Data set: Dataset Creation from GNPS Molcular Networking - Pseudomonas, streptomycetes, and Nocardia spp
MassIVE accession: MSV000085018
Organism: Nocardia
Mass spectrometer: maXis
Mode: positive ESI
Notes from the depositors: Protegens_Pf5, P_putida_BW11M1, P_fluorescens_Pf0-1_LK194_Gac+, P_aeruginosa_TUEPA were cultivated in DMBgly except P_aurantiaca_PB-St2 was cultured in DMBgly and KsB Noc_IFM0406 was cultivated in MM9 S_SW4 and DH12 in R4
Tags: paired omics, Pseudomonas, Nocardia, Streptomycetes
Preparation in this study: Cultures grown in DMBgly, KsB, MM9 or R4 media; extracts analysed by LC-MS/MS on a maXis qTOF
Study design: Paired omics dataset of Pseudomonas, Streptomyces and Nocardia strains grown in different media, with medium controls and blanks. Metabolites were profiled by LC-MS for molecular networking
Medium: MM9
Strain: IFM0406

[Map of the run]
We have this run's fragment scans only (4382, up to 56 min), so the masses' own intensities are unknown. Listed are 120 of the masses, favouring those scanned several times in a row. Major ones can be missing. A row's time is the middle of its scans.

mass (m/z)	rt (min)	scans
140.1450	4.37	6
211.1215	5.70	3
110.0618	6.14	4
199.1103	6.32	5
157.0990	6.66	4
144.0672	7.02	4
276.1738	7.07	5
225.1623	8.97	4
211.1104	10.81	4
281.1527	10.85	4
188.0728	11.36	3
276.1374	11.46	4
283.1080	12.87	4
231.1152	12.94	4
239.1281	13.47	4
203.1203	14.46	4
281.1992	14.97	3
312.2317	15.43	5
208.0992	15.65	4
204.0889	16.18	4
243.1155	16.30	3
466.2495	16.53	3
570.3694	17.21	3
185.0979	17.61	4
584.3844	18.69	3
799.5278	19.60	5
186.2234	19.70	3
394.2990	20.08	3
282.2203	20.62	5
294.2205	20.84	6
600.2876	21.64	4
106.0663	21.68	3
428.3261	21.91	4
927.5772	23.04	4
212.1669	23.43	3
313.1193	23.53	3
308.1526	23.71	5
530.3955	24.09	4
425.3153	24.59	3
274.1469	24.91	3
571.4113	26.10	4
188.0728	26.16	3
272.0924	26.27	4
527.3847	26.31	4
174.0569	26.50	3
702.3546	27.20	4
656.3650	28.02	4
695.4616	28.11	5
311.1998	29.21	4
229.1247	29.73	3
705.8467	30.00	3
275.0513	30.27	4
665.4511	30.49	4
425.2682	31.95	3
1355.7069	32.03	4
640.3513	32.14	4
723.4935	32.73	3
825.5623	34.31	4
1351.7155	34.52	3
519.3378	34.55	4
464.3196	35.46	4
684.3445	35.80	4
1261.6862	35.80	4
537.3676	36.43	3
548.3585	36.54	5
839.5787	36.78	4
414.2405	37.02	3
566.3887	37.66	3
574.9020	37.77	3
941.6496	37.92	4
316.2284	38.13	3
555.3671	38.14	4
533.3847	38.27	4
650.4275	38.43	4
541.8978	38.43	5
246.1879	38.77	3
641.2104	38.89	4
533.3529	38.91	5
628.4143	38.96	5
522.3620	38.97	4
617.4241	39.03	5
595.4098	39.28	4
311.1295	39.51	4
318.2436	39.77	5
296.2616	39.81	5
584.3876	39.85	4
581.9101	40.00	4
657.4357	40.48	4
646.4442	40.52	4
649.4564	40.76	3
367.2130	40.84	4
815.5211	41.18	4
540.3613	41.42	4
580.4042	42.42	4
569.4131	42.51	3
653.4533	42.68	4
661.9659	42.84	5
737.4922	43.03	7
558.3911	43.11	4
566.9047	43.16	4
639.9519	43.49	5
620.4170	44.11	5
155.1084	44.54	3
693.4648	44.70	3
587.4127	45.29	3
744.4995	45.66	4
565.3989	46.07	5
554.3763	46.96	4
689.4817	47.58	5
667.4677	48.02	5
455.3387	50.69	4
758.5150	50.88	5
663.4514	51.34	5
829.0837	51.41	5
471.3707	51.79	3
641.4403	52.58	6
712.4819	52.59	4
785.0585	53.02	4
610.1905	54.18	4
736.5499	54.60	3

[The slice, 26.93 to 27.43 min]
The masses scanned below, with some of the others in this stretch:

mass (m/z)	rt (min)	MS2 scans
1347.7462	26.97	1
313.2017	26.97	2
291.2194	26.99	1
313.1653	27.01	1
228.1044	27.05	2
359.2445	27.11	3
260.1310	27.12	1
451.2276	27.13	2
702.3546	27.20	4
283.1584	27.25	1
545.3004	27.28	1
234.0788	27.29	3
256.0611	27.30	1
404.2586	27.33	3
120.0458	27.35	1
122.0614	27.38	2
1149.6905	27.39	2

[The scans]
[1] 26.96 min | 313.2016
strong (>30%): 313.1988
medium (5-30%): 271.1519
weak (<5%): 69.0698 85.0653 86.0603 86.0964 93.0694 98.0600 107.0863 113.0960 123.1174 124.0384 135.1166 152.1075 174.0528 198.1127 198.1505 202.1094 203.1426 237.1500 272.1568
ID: Likely formula C15H30O5 ([M+Na]+, ion C15H30NaO5+). Another ion of the same compound would help confirm this.
Assigned peaks: 313.1988 C15H30NaO5+ (precursor); 271.1519 C12H24NaO5+ (loss of C3H6); 135.1166 C10H15+; 93.0694 C7H9+; 85.0653 C5H9O+; 69.0698 C5H9+

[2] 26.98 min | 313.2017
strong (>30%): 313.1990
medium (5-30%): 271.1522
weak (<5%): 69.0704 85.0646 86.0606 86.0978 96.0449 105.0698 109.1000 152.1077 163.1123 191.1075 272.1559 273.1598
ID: Likely formula C15H30O5 ([M+Na]+, ion C15H30NaO5+). Another ion of the same compound would help confirm this.
Assigned peaks: 313.1990 C15H30NaO5+ (precursor); 271.1522 C12H24NaO5+ (loss of C3H6); 163.1123 C11H15O+; 105.0698 C8H9+; 69.0704 C5H9+

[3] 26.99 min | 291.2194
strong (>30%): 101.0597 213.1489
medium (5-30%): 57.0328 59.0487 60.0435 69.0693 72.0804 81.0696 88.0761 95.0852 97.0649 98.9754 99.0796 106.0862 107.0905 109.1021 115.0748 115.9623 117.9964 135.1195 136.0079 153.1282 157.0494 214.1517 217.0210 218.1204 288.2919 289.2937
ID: Elutes with scan 1, and the two masses fit one molecule, C15H30O5, as [M+Na]+ there and [M+H]+ here. So this ion is probably C15H31O5+.
Assigned peaks: 213.1489 C12H21O3+; 153.1282 C10H17O+; 115.0748 C6H11O2+; 109.1021 C8H13+; 101.0597 C5H9O2+; 99.0796 C6H11O+; 97.0649 C6H9O+; 95.0852 C7H11+; 81.0696 C6H9+; 69.0693 C5H9+; 59.0487 C3H7O+; 57.0328 C3H5O+

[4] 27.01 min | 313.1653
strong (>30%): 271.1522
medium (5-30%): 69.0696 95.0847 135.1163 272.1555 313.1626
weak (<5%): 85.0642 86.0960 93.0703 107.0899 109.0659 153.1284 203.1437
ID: Candidate ion formulas, none certain: C20H25OS+ 0.48; C16H25O6+ 0.11. Precursor loses C2H2O to 271.1522. By mass alone: 135.1163 C10H15+, 69.0696 C5H9+.

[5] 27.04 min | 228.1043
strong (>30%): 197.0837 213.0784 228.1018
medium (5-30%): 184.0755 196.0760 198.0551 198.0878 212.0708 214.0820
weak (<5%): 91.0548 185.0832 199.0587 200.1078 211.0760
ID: Ion formula C14H14NO2+; adduct and structure open.
Assigned peaks: 228.1018 C14H14NO2+ (precursor); 213.0784 C13H11NO2+•; 212.0708 C13H10NO2+ (loss of CH4); 198.0551 C12H8NO2+ (loss of C2H6); 197.0837 C13H11NO+•; 196.0760 C13H10NO+ (loss of CH4O); 184.0755 C12H10NO+ (loss of C2H4O)

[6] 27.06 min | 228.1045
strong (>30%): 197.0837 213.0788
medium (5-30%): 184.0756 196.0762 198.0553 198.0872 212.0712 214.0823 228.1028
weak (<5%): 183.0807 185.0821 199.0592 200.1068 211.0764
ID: Likely formula C14H13NO2 ([M+H]+, ion C14H14NO2+). Likely class: Indoles and derivatives.
Assigned peaks: 228.1028 C14H14NO2+ (precursor); 213.0788 C13H11NO2+•; 212.0712 C13H10NO2+ (loss of CH4); 198.0553 C12H8NO2+ (loss of C2H6); 197.0837 C13H11NO+•; 196.0762 C13H10NO+ (loss of CH4O); 184.0756 C12H10NO+ (loss of C2H4O)

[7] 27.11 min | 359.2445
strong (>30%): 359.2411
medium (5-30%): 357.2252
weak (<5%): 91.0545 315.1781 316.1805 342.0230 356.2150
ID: Candidate ion formulas, none certain: C19H35O6+ 0.19.

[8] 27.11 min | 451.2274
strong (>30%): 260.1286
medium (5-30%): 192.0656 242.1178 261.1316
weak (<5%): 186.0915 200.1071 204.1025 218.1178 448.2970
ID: Likely formula C26H30N2O5 ([M+H]+, ion C26H31N2O5+).
Assigned peaks: 260.1286 C15H18NO3+; 242.1178 C15H16NO2+; 192.0656 C10H10NO3+

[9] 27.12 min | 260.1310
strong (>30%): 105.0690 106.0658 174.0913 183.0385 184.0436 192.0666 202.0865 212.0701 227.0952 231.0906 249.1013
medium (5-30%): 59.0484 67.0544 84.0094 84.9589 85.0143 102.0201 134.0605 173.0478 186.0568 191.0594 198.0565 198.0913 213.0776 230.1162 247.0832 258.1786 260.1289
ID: Likely formula C15H17NO3 ([M+H]+, ion C15H18NO3+).
Assigned peaks: 260.1289 C15H18NO3+ (precursor); 231.0906 C13H13NO3+•; 230.1162 C14H16NO2+ (loss of CH2O); 227.0952 C14H13NO2+•; 213.0776 C13H11NO2+•; 212.0701 C13H10NO2+; 202.0865 C12H12NO2+ (loss of C3H6O); 198.0913 C13H12NO+ (loss of C2H6O2); 198.0565 C12H8NO2+; 192.0666 C10H10NO3+ (loss of C5H8); 174.0913 C11H12NO+ (loss of C4H6O2); 173.0478 C10H7NO2+•; 134.0605 C8H8NO+; 106.0658 C7H8N+; 105.0690 C8H9+; 67.0544 C5H7+; 59.0484 C3H7O+

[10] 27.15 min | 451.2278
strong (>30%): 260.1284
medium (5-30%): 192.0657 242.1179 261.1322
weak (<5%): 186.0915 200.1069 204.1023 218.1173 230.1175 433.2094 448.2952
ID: Likely formula C26H30N2O5 ([M+H]+, ion C26H31N2O5+).
Assigned peaks: 260.1284 C15H18NO3+; 242.1179 C15H16NO2+; 192.0657 C10H10NO3+

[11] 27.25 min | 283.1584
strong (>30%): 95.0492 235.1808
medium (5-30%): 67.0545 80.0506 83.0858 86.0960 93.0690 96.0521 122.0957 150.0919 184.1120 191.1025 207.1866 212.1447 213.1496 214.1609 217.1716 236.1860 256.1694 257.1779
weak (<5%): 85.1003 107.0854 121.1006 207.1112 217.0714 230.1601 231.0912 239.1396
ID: Candidate ion formulas, none certain: C14H24N2O2P+ 0.08. By mass alone: 150.0919 C9H12NO+, 86.0960 C5H12N+, 83.0858 C6H11+, 80.0506 C5H6N+, 67.0545 C5H7+.

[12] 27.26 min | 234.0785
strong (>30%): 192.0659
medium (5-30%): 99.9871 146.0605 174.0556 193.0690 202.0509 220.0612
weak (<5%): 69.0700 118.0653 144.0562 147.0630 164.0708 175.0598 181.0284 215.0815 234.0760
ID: Likely formula C12H11NO4 ([M+H]+, ion C12H12NO4+).
Assigned peaks: 234.0760 C12H12NO4+ (precursor); 220.0612 C11H10NO4+ (loss of CH2); 202.0509 C11H8NO3+ (loss of CH4O); 192.0659 C10H10NO3+ (loss of C2H2O); 174.0556 C10H8NO2+ (loss of C2H4O2); 146.0605 C9H8NO+ (loss of C3H4O3)

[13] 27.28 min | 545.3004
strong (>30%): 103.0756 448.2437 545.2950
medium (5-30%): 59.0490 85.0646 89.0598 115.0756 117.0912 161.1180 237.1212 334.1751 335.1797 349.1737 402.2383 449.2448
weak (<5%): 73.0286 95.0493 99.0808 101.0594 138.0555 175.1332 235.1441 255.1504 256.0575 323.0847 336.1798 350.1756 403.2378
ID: By mass alone: 161.1180 C8H17O3+, 89.0598 C4H9O2+, 73.0286 C3H5O2+, 59.0490 C3H7O+. Possible markers: 89.0598 (polyethylene glycol unit).

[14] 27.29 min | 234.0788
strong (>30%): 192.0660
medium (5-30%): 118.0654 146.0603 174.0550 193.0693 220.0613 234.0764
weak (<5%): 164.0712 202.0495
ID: Likely formula C12H11NO4 ([M+H]+, ion C12H12NO4+).
Assigned peaks: 234.0764 C12H12NO4+ (precursor); 220.0613 C11H10NO4+ (loss of CH2); 192.0660 C10H10NO3+ (loss of C2H2O); 174.0550 C10H8NO2+ (loss of C2H4O2); 164.0712 C9H10NO2+ (loss of C3H2O2); 146.0603 C9H8NO+ (loss of C3H4O3); 118.0654 C8H8N+

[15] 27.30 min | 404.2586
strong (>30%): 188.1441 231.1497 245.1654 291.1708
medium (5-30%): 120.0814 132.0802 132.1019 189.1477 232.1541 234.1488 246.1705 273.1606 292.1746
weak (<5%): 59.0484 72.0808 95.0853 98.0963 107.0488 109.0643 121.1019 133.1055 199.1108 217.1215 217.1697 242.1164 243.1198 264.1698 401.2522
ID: Candidate ion formulas, none certain: C22H34N3O4+ 0.25. By mass alone: 120.0814 C8H10N+.

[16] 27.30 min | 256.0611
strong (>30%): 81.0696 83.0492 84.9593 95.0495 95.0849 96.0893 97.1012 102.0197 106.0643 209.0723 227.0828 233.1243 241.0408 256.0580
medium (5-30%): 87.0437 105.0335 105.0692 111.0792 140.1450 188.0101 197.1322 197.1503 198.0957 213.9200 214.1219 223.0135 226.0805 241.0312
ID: Elutes with scan 12, and the two masses fit one molecule, C12H11NO4, as [M+H]+ there and [M+Na]+ here. So this ion is probably C12H11NNaO4+.

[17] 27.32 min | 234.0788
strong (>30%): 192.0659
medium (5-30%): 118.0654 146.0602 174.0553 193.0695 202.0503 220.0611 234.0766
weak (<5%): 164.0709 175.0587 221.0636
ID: Likely formula C12H11NO4 ([M+H]+, ion C12H12NO4+).
Assigned peaks: 234.0766 C12H12NO4+ (precursor); 220.0611 C11H10NO4+ (loss of CH2); 202.0503 C11H8NO3+ (loss of CH4O); 192.0659 C10H10NO3+ (loss of C2H2O); 174.0553 C10H8NO2+ (loss of C2H4O2); 164.0709 C9H10NO2+ (loss of C3H2O2); 146.0602 C9H8NO+ (loss of C3H4O3); 118.0654 C8H8N+

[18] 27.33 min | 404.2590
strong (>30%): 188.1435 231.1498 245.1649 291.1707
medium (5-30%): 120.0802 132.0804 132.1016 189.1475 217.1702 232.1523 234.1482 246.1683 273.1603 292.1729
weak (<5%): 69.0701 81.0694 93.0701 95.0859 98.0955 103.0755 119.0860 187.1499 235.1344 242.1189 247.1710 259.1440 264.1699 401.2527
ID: Candidate ion formulas, none certain: C22H34N3O4+ 0.20. By mass alone: 132.0804 C9H10N+, 120.0802 C8H10N+.

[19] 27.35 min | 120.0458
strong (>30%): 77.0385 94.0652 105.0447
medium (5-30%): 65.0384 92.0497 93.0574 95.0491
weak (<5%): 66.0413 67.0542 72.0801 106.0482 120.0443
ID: Likely formula C7H5NO ([M+H]+, ion C7H6NO+). Some main peaks are unassigned, so the spectrum may be mixed.

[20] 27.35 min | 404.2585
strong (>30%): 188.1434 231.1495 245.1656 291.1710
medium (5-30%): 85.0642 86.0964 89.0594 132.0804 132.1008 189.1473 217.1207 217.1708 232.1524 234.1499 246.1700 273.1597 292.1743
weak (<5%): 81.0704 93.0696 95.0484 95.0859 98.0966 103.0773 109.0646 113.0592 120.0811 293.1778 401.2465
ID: Candidate ion formulas, none certain: C22H34N3O4+ 0.25. By mass alone: 132.0804 C9H10N+, 89.0594 C4H9O2+, 86.0964 C5H12N+.

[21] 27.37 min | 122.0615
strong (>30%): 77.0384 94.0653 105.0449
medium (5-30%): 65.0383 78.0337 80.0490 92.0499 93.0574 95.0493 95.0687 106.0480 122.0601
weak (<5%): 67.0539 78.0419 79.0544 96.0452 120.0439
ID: Likely formula C7H7NO ([M+H]+, ion C7H8NO+).
Assigned peaks: 95.0493 C6H7O+ (loss of HCN); 94.0653 C6H8N+ (loss of CO); 93.0574 C6H7N+•; 92.0499 C6H6N+ (loss of CH2O); 80.0490 C5H6N+ (loss of C2H2O); 78.0337 C5H4N+ (loss of C2H4O); 77.0384 C6H5+ (loss of CH3NO); 65.0383 C5H5+ (loss of C2H3NO)
Ranked candidates for C7H7NO [M+H]+: 4-Aminobenzaldehyde, Nc1ccc(C=O)cc1: 0.26; Formanilide, O=CNc1ccccc1: 0.09; 3-aminobenzaldehyde, Nc1cccc(C=O)c1: 0.05; none of these: 0.60

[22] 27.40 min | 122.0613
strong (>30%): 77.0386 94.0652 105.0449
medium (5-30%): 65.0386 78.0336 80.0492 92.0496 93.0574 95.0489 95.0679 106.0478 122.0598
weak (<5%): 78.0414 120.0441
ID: Likely formula C7H7NO ([M+H]+, ion C7H8NO+).
Assigned peaks: 122.0598 C7H8NO+ (precursor); 95.0489 C6H7O+ (loss of HCN); 94.0652 C6H8N+ (loss of CO); 93.0574 C6H7N+•; 92.0496 C6H6N+ (loss of CH2O); 80.0492 C5H6N+ (loss of C2H2O); 78.0336 C5H4N+ (loss of C2H4O); 77.0386 C6H5+ (loss of CH3NO); 65.0386 C5H5+ (loss of C2H3NO)
Ranked candidates for C7H7NO [M+H]+: 4-Aminobenzaldehyde, Nc1ccc(C=O)cc1: 0.26; Formanilide, O=CNc1ccccc1: 0.09; 3-aminobenzaldehyde, Nc1cccc(C=O)c1: 0.05; none of these: 0.60

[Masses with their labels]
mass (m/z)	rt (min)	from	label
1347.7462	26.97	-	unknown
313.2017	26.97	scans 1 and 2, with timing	probably [M+Na]+ of the molecule that gives 291.2194 (C15H30O5)
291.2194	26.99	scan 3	probably C15H30O5 [M+H]+
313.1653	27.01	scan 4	unknown
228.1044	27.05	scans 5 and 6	probably C14H13NO2 [M+H]+
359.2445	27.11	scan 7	unknown
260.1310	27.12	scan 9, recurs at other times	probably C15H17NO3 [M+H]+ (perhaps background, or a peak's tail)
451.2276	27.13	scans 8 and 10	probably C26H30N2O5 [M+H]+
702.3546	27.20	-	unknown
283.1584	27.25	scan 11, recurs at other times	unknown (perhaps background, or a peak's tail)
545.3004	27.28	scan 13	unknown
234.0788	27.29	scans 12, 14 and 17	probably C12H11NO4 [M+H]+
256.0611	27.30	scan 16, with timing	probably [M+Na]+ of the molecule that gives 234.0788 (C12H11NO4)
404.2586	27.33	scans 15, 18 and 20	unknown
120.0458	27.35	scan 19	probably C7H5NO [M+H]+ (the spectrum may be mixed)
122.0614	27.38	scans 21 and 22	probably C7H7NO [M+H]+
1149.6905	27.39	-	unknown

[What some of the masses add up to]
- At 26.99 min, 2 masses probably come from one molecule, C15H30O5: 291.2194 [M+H]+ and 313.2017 [M+Na]+.
- At 27.29 min, 2 masses probably come from one molecule, C12H11NO4: 234.0788 [M+H]+ and 256.0611 [M+Na]+.